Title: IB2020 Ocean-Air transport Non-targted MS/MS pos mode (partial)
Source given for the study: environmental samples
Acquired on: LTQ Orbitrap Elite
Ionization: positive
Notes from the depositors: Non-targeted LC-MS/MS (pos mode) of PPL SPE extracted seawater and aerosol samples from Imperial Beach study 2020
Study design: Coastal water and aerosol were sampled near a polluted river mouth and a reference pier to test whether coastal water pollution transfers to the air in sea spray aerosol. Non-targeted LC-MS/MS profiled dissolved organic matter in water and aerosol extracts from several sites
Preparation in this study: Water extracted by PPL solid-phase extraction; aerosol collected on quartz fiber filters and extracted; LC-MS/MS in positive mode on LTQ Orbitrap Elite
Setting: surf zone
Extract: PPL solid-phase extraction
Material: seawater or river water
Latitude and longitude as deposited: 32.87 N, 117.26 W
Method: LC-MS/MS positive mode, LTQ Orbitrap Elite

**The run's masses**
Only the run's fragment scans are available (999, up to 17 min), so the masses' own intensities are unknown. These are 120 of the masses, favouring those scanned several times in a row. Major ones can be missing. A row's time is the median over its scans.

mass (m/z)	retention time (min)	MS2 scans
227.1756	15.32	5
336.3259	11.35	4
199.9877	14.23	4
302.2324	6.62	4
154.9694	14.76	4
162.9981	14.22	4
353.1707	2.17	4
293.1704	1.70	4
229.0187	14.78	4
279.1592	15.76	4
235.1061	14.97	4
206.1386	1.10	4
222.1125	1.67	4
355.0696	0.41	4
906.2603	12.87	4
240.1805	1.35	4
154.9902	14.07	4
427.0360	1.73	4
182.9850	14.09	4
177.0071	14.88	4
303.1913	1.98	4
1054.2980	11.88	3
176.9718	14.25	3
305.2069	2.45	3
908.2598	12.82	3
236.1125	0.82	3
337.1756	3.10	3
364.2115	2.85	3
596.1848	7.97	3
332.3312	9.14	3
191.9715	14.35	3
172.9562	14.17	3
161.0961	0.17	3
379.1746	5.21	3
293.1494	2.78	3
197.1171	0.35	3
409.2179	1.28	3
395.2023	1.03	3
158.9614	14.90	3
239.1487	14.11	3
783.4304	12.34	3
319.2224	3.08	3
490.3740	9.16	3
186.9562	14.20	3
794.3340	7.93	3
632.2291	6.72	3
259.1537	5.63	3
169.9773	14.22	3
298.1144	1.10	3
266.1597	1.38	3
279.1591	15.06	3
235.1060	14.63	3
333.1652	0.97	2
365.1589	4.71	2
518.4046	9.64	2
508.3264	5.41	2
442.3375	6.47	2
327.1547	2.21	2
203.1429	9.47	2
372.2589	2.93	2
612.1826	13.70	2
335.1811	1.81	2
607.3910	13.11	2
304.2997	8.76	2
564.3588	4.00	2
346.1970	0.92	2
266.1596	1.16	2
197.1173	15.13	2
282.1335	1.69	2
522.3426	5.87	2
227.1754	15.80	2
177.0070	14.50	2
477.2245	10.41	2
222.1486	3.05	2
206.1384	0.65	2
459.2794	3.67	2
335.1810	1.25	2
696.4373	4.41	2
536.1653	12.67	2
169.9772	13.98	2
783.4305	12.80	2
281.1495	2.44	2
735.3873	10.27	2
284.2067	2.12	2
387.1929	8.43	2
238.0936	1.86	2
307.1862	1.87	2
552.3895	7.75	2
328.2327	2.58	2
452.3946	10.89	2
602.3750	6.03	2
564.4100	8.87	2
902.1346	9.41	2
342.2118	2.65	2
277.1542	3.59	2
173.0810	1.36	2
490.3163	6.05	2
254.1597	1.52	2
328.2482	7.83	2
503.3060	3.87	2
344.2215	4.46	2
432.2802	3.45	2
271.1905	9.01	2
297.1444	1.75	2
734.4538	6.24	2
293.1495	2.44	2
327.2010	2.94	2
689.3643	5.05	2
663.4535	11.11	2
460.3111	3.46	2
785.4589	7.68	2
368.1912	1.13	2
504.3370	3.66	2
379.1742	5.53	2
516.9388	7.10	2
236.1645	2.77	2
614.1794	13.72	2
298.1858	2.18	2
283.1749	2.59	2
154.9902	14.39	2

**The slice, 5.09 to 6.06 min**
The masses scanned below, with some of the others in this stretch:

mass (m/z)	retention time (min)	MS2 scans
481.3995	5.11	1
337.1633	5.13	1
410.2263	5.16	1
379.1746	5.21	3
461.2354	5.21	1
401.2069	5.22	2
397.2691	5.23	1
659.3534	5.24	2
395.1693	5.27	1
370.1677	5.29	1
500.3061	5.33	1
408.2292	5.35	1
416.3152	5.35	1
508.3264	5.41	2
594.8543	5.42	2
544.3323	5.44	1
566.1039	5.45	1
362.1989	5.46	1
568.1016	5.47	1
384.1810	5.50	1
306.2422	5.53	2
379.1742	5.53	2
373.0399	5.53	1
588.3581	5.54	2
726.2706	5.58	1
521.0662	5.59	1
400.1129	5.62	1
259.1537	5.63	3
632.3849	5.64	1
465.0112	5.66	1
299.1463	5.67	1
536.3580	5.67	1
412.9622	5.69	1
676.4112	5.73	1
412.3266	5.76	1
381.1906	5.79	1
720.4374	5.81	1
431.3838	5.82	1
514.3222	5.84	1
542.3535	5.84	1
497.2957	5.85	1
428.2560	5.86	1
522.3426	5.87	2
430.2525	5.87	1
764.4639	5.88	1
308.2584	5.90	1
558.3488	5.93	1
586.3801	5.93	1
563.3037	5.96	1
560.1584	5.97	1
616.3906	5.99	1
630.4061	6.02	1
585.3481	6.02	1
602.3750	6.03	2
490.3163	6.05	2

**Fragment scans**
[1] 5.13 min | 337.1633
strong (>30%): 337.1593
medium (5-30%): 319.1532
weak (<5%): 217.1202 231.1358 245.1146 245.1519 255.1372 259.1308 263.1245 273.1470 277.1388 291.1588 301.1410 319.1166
Losses from the precursor: 2 H2O to 301.1410, CH2O2 + H2O to 273.1470. Formula: undetermined. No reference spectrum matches.

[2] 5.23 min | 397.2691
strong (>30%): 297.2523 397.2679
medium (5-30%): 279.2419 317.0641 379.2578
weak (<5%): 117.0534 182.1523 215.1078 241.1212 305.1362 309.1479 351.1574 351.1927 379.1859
Losses from the precursor: H2O to 379.2578. Tentative formulas, best first: C21H37N2O5+ 0.93. Top candidate: [M+H]+ of C21H36N2O5. Under C21H37N2O5+: fragments: 379.2578 C21H35N2O4+, 297.2523 C17H33N2O2+, 279.2419 C17H31N2O+. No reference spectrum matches.

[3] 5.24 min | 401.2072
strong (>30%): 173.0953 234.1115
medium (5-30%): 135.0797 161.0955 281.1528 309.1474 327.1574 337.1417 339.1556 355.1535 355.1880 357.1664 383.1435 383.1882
Low-mass fragments fit 135.0797 C9H11O+. Tentative formulas, best first: C22H29N2O5+ 0.43. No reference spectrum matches.

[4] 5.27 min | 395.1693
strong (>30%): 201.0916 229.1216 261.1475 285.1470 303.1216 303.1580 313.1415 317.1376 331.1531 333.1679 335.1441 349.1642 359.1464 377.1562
Losses from the precursor: H2O to 377.1562, 2 H2O to 359.1464, CH2O2 + H2O to 331.1531. Formula: undetermined. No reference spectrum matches.

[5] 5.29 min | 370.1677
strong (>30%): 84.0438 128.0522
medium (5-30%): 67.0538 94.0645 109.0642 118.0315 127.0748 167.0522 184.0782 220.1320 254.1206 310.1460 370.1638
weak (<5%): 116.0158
Ion C18H28NO5S+, likely [M+H]+ of C18H27NO5S; structure open. Confidence 0.84.
Assigned peaks:
m/z 67.0538 C5H7+
m/z 84.0438 C4H6NO+
m/z 94.0645 C6H8N+
m/z 109.0642 C7H9O+
m/z 116.0158 C4H6NOS+
m/z 118.0315 C4H8NOS+
m/z 127.0748 C7H11O2+
m/z 128.0522 C6H10NS+
m/z 167.0522 C9H11OS+
m/z 184.0782 C9H14NOS+
m/z 220.1320 C13H18NO2+
m/z 254.1206 C13H20NO2S+
m/z 310.1460 C16H24NO3S+ (loss of C2H4O2)
m/z 370.1638 C18H28NO5S+ (precursor)

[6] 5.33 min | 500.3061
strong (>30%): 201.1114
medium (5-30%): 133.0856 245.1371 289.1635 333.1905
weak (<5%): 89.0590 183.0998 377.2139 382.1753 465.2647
Tentative composition C22H46NO11+. This ion alone may not settle the call. Confidence 0.68.
Assigned peaks:
m/z 89.0590 C4H9O2+
m/z 133.0856 C6H13O3+
m/z 201.1114 C10H17O4+
m/z 245.1371 C12H21O5+

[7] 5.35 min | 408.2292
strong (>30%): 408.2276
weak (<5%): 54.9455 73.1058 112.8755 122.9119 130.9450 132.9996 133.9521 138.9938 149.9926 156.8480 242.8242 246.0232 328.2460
Tentative composition C23H35ClNO3+. This scan alone may not settle the call.

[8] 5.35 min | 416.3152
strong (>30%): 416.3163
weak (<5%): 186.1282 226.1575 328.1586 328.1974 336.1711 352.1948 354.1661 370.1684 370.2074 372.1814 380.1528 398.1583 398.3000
Ion formula C26H42NO3+; adduct and structure open. This scan alone may not settle the call.

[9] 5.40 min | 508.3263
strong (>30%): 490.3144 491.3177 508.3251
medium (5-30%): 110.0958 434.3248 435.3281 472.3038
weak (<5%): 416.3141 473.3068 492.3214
Ion C28H46NO7+, likely [M+H]+ of C28H45NO7; structure open. Confidence 0.82.
Assigned peaks:
m/z 110.0958 C7H12N+
m/z 434.3248 C26H44NO4+ (loss of C2H2O3)
m/z 472.3038 C28H42NO5+ (loss of 2 H2O)
m/z 490.3144 C28H44NO6+ (loss of H2O)
m/z 508.3251 C28H46NO7+ (precursor)

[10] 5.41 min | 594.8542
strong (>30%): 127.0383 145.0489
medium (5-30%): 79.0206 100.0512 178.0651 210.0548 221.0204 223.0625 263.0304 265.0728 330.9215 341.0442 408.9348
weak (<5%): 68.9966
Low-mass fragments fit 145.0489 C6H9O4+, 127.0383 C6H7O3+. Formula: undetermined. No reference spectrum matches.

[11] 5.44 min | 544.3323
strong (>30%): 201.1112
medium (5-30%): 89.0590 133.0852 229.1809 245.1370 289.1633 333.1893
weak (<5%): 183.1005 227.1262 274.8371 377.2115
Tentatively O=C(CCCCCCC(=O)OCCOCCOCCOCCO)OCCOCCOCCOCCO (C24H46O12, [M+NH4]+). Confidence 0.61. Class: Fatty Acyls.
Ranked candidates for C24H46O12 [M+NH4]+:
O=C(CCCCCCC(=O)OCCOCCOCCOCCO)OCCOCCOCCOCCO 0.61
none of these 0.39
Assigned peaks:
m/z 89.0590 C4H9O2+
m/z 133.0852 C6H13O3+
m/z 201.1112 C10H17O4+
m/z 245.1370 C12H21O5+
m/z 289.1633 C14H25O6+

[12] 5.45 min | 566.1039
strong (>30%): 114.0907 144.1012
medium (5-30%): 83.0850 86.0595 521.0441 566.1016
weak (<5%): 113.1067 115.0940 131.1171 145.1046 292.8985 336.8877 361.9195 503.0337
Low-mass fragments fit 144.1012 C7H14NO2+, 114.0907 C6H12NO+, 86.0595 C4H8NO+, 83.0850 C6H11+. Formula: undetermined. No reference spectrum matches.

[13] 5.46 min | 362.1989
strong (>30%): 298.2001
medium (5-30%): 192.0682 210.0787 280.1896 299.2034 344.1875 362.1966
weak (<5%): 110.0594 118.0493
Tentative composition C17H32NO5S+. This scan alone may not settle the call. Confidence 0.79.
Assigned peaks:
m/z 110.0594 C6H8NO+
m/z 118.0493 C4H8NO3+
m/z 192.0682 C7H14NO3S+
m/z 210.0787 C7H16NO4S+
m/z 280.1896 C16H26NO3+
m/z 298.2001 C16H28NO4+ (loss of CH4OS)
m/z 344.1875 C17H30NO4S+ (loss of H2O)
m/z 362.1966 C17H32NO5S+ (precursor)

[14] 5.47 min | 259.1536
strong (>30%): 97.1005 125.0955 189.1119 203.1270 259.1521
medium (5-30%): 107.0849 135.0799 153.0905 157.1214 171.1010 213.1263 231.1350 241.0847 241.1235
Ion C13H23O5+, likely [M+H]+ of C13H22O5; structure open. Confidence 0.70.
Assigned peaks:
m/z 97.1005 C7H13+
m/z 107.0849 C8H11+
m/z 125.0955 C8H13O+
m/z 135.0799 C9H11O+
m/z 153.0905 C9H13O2+
m/z 157.1214 C9H17O2+
m/z 171.1010 C9H15O3+ (loss of C4H8O2)
m/z 189.1119 C9H17O4+ (loss of C4H6O)
m/z 203.1270 C10H19O4+ (loss of C3H4O)
m/z 259.1521 C13H23O5+ (precursor)

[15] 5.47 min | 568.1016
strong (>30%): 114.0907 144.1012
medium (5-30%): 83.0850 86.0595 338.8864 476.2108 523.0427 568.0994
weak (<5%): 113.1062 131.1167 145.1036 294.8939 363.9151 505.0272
Low-mass fragments fit 144.1012 C7H14NO2+, 114.0907 C6H12NO+, 86.0595 C4H8NO+, 83.0850 C6H11+. Formula: undetermined. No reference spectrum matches.

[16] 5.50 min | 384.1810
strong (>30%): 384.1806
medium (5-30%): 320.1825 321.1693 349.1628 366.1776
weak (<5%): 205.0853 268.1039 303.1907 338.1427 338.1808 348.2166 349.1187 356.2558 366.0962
Tentative composition C17H31NNaO5S+. This ion alone may not settle the call.

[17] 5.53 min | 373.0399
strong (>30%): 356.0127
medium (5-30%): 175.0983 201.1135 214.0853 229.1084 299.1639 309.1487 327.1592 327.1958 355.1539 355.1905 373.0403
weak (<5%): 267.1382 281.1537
Losses from the precursor: NH3 to 356.0127. Tentative formulas, best first: C11H15N2NaO9P+ 0.38; C18H14ClN2O3S+ 0.10. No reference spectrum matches.

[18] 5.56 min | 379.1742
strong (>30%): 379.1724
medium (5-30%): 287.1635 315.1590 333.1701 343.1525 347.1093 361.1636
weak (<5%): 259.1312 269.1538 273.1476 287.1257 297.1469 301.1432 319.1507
Ion C20H27O7+, likely [M+H]+ of C20H26O7; structure open. Confidence 0.90.
Assigned peaks:
m/z 259.1312 C16H19O3+
m/z 273.1476 C17H21O3+
m/z 287.1257 C17H19O4+ (loss of C3H8O3)
m/z 287.1635 C18H23O3+ (loss of C2H4O4)
m/z 297.1469 C19H21O3+
m/z 343.1525 C20H23O5+ (loss of 2 H2O)
m/z 361.1636 C20H25O6+ (loss of H2O)
m/z 379.1724 C20H27O7+ (precursor)

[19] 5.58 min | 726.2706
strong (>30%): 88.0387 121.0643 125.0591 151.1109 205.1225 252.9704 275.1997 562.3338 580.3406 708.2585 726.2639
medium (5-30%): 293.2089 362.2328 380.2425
Formula C38H46BrF2N3O4 ([M+H]+), rings plus double bonds: 16. No structure assigned.
Assigned peaks:
m/z 88.0387 C3H6NO2+
m/z 121.0643 C8H9O+
m/z 125.0591 C7H9O2+
m/z 151.1109 C10H15O+
m/z 205.1225 C10H18FO3+
m/z 293.2089 C18H29O3+
m/z 362.2328 C24H30N2O+•
m/z 562.3338 C35H44F2N2O2+•
m/z 580.3406 C38H46NO4+
m/z 708.2585 C38H45BrF2N3O3+ (loss of H2O)
m/z 726.2639 C38H47BrF2N3O4+ (precursor)

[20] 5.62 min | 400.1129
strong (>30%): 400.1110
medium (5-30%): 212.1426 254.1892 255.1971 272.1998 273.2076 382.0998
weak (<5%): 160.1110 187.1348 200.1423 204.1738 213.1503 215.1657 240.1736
Losses from the precursor: H2O to 382.0998. Low-mass fragments fit 160.1110 C11H14N+. Formula: undetermined. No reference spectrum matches.

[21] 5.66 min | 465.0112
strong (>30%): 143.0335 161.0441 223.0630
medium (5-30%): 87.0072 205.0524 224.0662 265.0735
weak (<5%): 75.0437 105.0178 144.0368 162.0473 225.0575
Low-mass fragments fit 161.0441 C6H9O5+, 143.0335 C6H7O4+, 87.0072 C3H3O3+. Formula: undetermined. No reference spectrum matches.

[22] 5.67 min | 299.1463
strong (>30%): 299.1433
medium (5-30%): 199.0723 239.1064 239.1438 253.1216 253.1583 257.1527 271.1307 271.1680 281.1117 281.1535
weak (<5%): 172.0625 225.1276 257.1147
Formula: undetermined. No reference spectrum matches.

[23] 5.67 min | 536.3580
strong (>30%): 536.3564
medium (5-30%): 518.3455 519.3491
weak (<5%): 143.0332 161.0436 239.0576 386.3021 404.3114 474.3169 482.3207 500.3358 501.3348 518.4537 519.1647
Tentative composition C30H50NO7+. Confidence 0.83.
Assigned peaks:
m/z 143.0332 C6H7O4+
m/z 161.0436 C6H9O5+
m/z 500.3358 C30H46NO5+ (loss of 2 H2O)
m/z 518.3455 C30H48NO6+ (loss of H2O)
m/z 536.3564 C30H50NO7+ (precursor)

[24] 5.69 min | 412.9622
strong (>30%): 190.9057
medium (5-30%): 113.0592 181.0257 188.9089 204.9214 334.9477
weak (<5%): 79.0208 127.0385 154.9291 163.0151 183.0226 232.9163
Likely inorganic or metal-containing ion. Confidence 0.80.

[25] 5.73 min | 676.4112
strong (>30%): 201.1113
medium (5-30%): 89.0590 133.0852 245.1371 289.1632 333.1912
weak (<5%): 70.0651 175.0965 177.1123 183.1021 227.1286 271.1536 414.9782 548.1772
Ion C30H62NO15+, likely [M+NH4]+ of C30H58O15; structure open. Confidence 0.90.
Ranked candidates for C30H58O15 [M+NH4]+:
O=C(O)CCCCCCC(=O)OCCOCCOCCOCCOCCOCCOCCOCCOCCOCCOCCO (in silico) 0.07
O=C(CCCCCCC(=O)OCCOCCOCCOCCOCCOCCO)OCCOCCOCCOCCOCCO (in silico) 0.04
none of these 0.89
Assigned peaks:
m/z 89.0590 C4H9O2+
m/z 133.0852 C6H13O3+
m/z 201.1113 C10H17O4+
m/z 245.1371 C12H21O5+
m/z 289.1632 C14H25O6+

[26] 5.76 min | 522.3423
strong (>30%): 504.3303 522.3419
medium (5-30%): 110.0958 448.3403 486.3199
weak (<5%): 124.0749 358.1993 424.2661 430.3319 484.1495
Tentative composition C29H48NO7+. This scan alone may not settle the call. Confidence 0.79.
Assigned peaks:
m/z 110.0958 C7H12N+
m/z 448.3403 C27H46NO4+ (loss of C2H2O3)
m/z 486.3199 C29H44NO5+ (loss of 2 H2O)
m/z 504.3303 C29H46NO6+ (loss of H2O)
m/z 522.3419 C29H48NO7+ (precursor)

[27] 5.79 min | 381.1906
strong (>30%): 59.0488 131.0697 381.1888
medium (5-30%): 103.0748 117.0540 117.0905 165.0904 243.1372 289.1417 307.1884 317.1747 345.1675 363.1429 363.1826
Ion C20H29O7+, likely [M+H]+ of C20H28O7; structure open. This scan alone may not settle the call. Confidence 0.85.
Assigned peaks:
m/z 59.0488 C3H7O+
m/z 103.0748 C5H11O2+
m/z 117.0540 C5H9O3+
m/z 117.0905 C6H13O2+
m/z 131.0697 C6H11O3+
m/z 165.0904 C10H13O2+
m/z 243.1372 C16H19O2+
m/z 289.1417 C17H21O4+ (loss of C3H8O3)
m/z 307.1884 C18H27O4+ (loss of C2H2O3)
m/z 345.1675 C20H25O5+ (loss of 2 H2O)
m/z 381.1888 C20H29O7+ (precursor)

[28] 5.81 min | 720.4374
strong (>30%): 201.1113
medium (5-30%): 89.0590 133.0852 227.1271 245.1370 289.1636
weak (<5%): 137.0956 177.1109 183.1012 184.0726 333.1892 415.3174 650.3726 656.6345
Ion C32H66NO16+, likely [M+NH4]+ of C32H62O16; structure open. Confidence 0.88.
Ranked candidates for C32H62O16 [M+NH4]+:
O=C(CCCCCCC(=O)OCCOCCOCCOCCOCCOCCO)OCCOCCOCCOCCOCCOCCO (in silico) 0.08
O=C(O)CCCCCCC(=O)OCCOCCOCCOCCOCCOCCOCCOCCOCCOCCOCCOCCO (in silico) 0.08
none of these 0.84
Assigned peaks:
m/z 89.0590 C4H9O2+
m/z 133.0852 C6H13O3+
m/z 183.1012 C10H15O3+
m/z 201.1113 C10H17O4+
m/z 227.1271 C12H19O4+
m/z 245.1370 C12H21O5+
m/z 289.1636 C14H25O6+
m/z 333.1892 C16H29O7+

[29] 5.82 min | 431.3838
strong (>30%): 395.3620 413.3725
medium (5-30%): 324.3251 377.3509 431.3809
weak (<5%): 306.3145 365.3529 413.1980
Ion C24H51N2O4+, likely [M+H]+ of C24H50N2O4; structure open. Confidence 0.88.
Assigned peaks:
m/z 324.3251 C21H42NO+
m/z 377.3509 C24H45N2O+ (loss of 3 H2O)
m/z 395.3620 C24H47N2O2+ (loss of 2 H2O)
m/z 413.3725 C24H49N2O3+ (loss of H2O)
m/z 431.3809 C24H51N2O4+ (precursor)

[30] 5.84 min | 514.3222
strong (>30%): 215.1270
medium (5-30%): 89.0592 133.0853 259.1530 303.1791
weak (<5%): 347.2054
Ion C23H48NO11+, likely [M+NH4]+ of C23H44O11; structure open. Confidence 0.88.
Ranked candidates for C23H44O11 [M+NH4]+:
O=C(O)CCCCCCCC(=O)OCCOCCOCCOCCOCCOCCOCCO (in silico) 0.15
O=C(CCCCCCCC(=O)OCCOCCOCCOCCO)OCCOCCOCCO (in silico) 0.07
none of these 0.78
Assigned peaks:
m/z 89.0592 C4H9O2+
m/z 133.0853 C6H13O3+
m/z 215.1270 C11H19O4+
m/z 259.1530 C13H23O5+

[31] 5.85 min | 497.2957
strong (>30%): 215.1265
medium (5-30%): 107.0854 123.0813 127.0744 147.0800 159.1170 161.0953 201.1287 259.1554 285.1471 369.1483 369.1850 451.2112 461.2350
Comes out with scan 30, and the two masses fit one molecule, C23H44O11, as [M+NH4]+ there and [M+H]+ here. That would make the ion C23H45O11+.
Ranked candidates for C23H44O11 [M+H]+:
C#CCOCCOCCOCCOCCOCCOCCOCCOCCOCCOCCO 0.14
none of these 0.86
Assigned peaks:
m/z 107.0854 C8H11+
m/z 127.0744 C7H11O2+
m/z 147.0800 C10H11O+
m/z 159.1170 C12H15+
m/z 161.0953 C11H13O+
m/z 215.1265 C11H19O4+

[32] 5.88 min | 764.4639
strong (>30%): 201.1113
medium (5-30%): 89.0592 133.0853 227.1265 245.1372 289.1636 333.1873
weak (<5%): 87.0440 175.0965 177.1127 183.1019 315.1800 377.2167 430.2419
Ion C34H70NO17+, likely [M+NH4]+ of C34H66O17; structure open. Confidence 0.82.
Ranked candidates for C34H66O17 [M+NH4]+:
O=C(O)CCCCCCC(=O)OCCOCCOCCOCCOCCOCCOCCOCCOCCOCCOCCOCCOCCO (in silico) 0.15
none of these 0.85
Assigned peaks:
m/z 89.0592 C4H9O2+
m/z 133.0853 C6H13O3+
m/z 201.1113 C10H17O4+
m/z 227.1265 C12H19O4+
m/z 245.1372 C12H21O5+
m/z 289.1636 C14H25O6+

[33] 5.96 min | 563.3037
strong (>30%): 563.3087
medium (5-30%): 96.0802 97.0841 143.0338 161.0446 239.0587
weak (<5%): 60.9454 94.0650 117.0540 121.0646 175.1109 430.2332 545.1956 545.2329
Low-mass fragments fit 161.0446 C7H5N4O+, 121.0646 C8H9O+, 117.0540 C5H9O3+, 96.0802 C6H10N+, 94.0650 C6H8N+. Formula: undetermined. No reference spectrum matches.

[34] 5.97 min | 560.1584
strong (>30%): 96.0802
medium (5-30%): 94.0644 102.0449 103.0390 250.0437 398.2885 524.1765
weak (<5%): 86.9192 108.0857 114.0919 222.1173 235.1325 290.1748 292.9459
Low-mass fragments fit 103.0390 C4H7O3+, 96.0802 C6H10N+, 94.0644 C6H8N+. Tentative formulas, best first: C27H30NO10S+ 0.23. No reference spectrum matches.

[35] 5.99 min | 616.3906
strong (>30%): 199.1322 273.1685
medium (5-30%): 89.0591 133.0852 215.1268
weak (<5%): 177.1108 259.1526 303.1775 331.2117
Ion C28H58NO13+, likely [M+NH4]+ of C28H54O13; structure open. This scan alone may not settle the call. Confidence 0.87.
Assigned peaks:
m/z 89.0591 C4H9O2+
m/z 133.0852 C6H13O3+
m/z 199.1322 C11H19O3+
m/z 215.1268 C11H19O4+
m/z 259.1526 C13H23O5+
m/z 273.1685 C14H25O5+

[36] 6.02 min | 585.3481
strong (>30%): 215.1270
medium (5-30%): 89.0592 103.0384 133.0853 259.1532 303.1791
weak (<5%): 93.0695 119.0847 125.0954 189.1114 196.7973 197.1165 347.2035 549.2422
Ion C27H53O13+, likely [M+H]+ of C27H52O13; structure open. Confidence 0.91.
Ranked candidates for C27H52O13 [M+H]+:
O=C(O)CCCCCCCC(=O)OCCOCCOCCOCCOCCOCCOCCOCCOCCO (in silico) 0.09
O=C(CCCCCCCC(=O)OCCOCCOCCOCCOCCO)OCCOCCOCCOCCO (in silico) 0.08
none of these 0.83
Assigned peaks:
m/z 89.0592 C4H9O2+
m/z 103.0384 C4H7O3+
m/z 133.0853 C6H13O3+
m/z 215.1270 C11H19O4+
m/z 259.1532 C13H23O5+
m/z 303.1791 C15H27O6+

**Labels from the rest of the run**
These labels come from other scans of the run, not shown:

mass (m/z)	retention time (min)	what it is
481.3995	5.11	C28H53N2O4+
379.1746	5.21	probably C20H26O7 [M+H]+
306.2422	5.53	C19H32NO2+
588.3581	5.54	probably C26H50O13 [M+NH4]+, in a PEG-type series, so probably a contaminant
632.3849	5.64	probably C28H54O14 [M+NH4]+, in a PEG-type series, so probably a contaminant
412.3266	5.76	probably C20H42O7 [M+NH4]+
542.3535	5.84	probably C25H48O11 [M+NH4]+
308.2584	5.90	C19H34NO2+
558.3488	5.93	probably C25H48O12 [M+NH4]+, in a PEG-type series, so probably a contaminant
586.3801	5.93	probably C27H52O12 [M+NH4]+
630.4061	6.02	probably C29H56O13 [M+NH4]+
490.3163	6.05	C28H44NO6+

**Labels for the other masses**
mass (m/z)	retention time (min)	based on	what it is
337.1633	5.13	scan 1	no label
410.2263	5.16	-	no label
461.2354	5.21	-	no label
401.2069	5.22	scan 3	no label
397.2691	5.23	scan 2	no label
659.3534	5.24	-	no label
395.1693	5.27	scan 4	no label
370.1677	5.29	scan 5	probably C18H27NO5S [M+H]+
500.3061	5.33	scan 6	tentatively C22H46NO11+, in a PEG-type series, so probably a contaminant
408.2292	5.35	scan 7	tentatively C23H35ClNO3+
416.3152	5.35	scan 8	probably C26H42NO3+
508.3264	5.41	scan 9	probably C28H45NO7 [M+H]+
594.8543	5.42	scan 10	no label
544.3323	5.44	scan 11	tentatively O=C(CCCCCCC(=O)OCCOCCOCCOCCO)OCCOCCOCCOCCO, C24H46O12 [M+NH4]+, usually a lab contaminant
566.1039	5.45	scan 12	no label
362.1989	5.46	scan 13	tentatively C17H32NO5S+
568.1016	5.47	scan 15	no label
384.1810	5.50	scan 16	tentatively C17H31NNaO5S+
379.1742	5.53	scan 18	probably C20H26O7 [M+H]+
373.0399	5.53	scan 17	no label
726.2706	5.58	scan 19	probably C38H46BrF2N3O4 [M+H]+
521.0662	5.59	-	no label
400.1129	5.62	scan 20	no label
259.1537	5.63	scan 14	probably C13H22O5 [M+H]+
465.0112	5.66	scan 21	no label
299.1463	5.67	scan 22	no label
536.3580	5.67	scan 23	tentatively C30H50NO7+
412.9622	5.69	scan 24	probably an inorganic or metal-containing ion
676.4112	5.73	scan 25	probably C30H58O15 [M+NH4]+, in a PEG-type series, so probably a contaminant
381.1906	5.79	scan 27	probably C20H28O7 [M+H]+
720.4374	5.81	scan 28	probably C32H62O16 [M+NH4]+, in a PEG-type series, so probably a contaminant
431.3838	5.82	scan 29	probably C24H50N2O4 [M+H]+
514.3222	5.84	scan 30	probably C23H44O11 [M+NH4]+, in a PEG-type series, so probably a contaminant
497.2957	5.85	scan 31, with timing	probably [M+H]+ of the molecule that gives 514.3222 (C23H44O11), in a PEG-type series, so probably a contaminant
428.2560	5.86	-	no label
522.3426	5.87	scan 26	tentatively C29H48NO7+
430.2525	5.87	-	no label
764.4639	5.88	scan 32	probably C34H66O17 [M+NH4]+, in a PEG-type series, so probably a contaminant
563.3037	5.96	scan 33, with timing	probably [M+Na]+ of the molecule that gives 558.3488 (C25H48O12), in a PEG-type series, so probably a contaminant
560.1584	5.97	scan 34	no label
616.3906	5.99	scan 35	probably C28H54O13 [M+NH4]+
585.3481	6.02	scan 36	probably C27H52O13 [M+H]+
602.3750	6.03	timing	probably [M+NH4]+ of the molecule that gives 585.3481 (C27H52O13)

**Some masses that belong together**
- At 5.84 min, 2 masses probably come from one molecule, C23H44O11, in a PEG-type series, so probably a contaminant: 514.3222 [M+NH4]+ and 497.2957 [M+H]+.
- At 5.93 min, 2 masses probably come from one molecule, C25H48O12, in a PEG-type series, so probably a contaminant: 558.3488 [M+NH4]+ and 563.3037 [M+Na]+.
- At 6.02 min, 2 masses probably come from one molecule, C27H52O13: 585.3481 [M+H]+ and 602.3750 [M+NH4]+.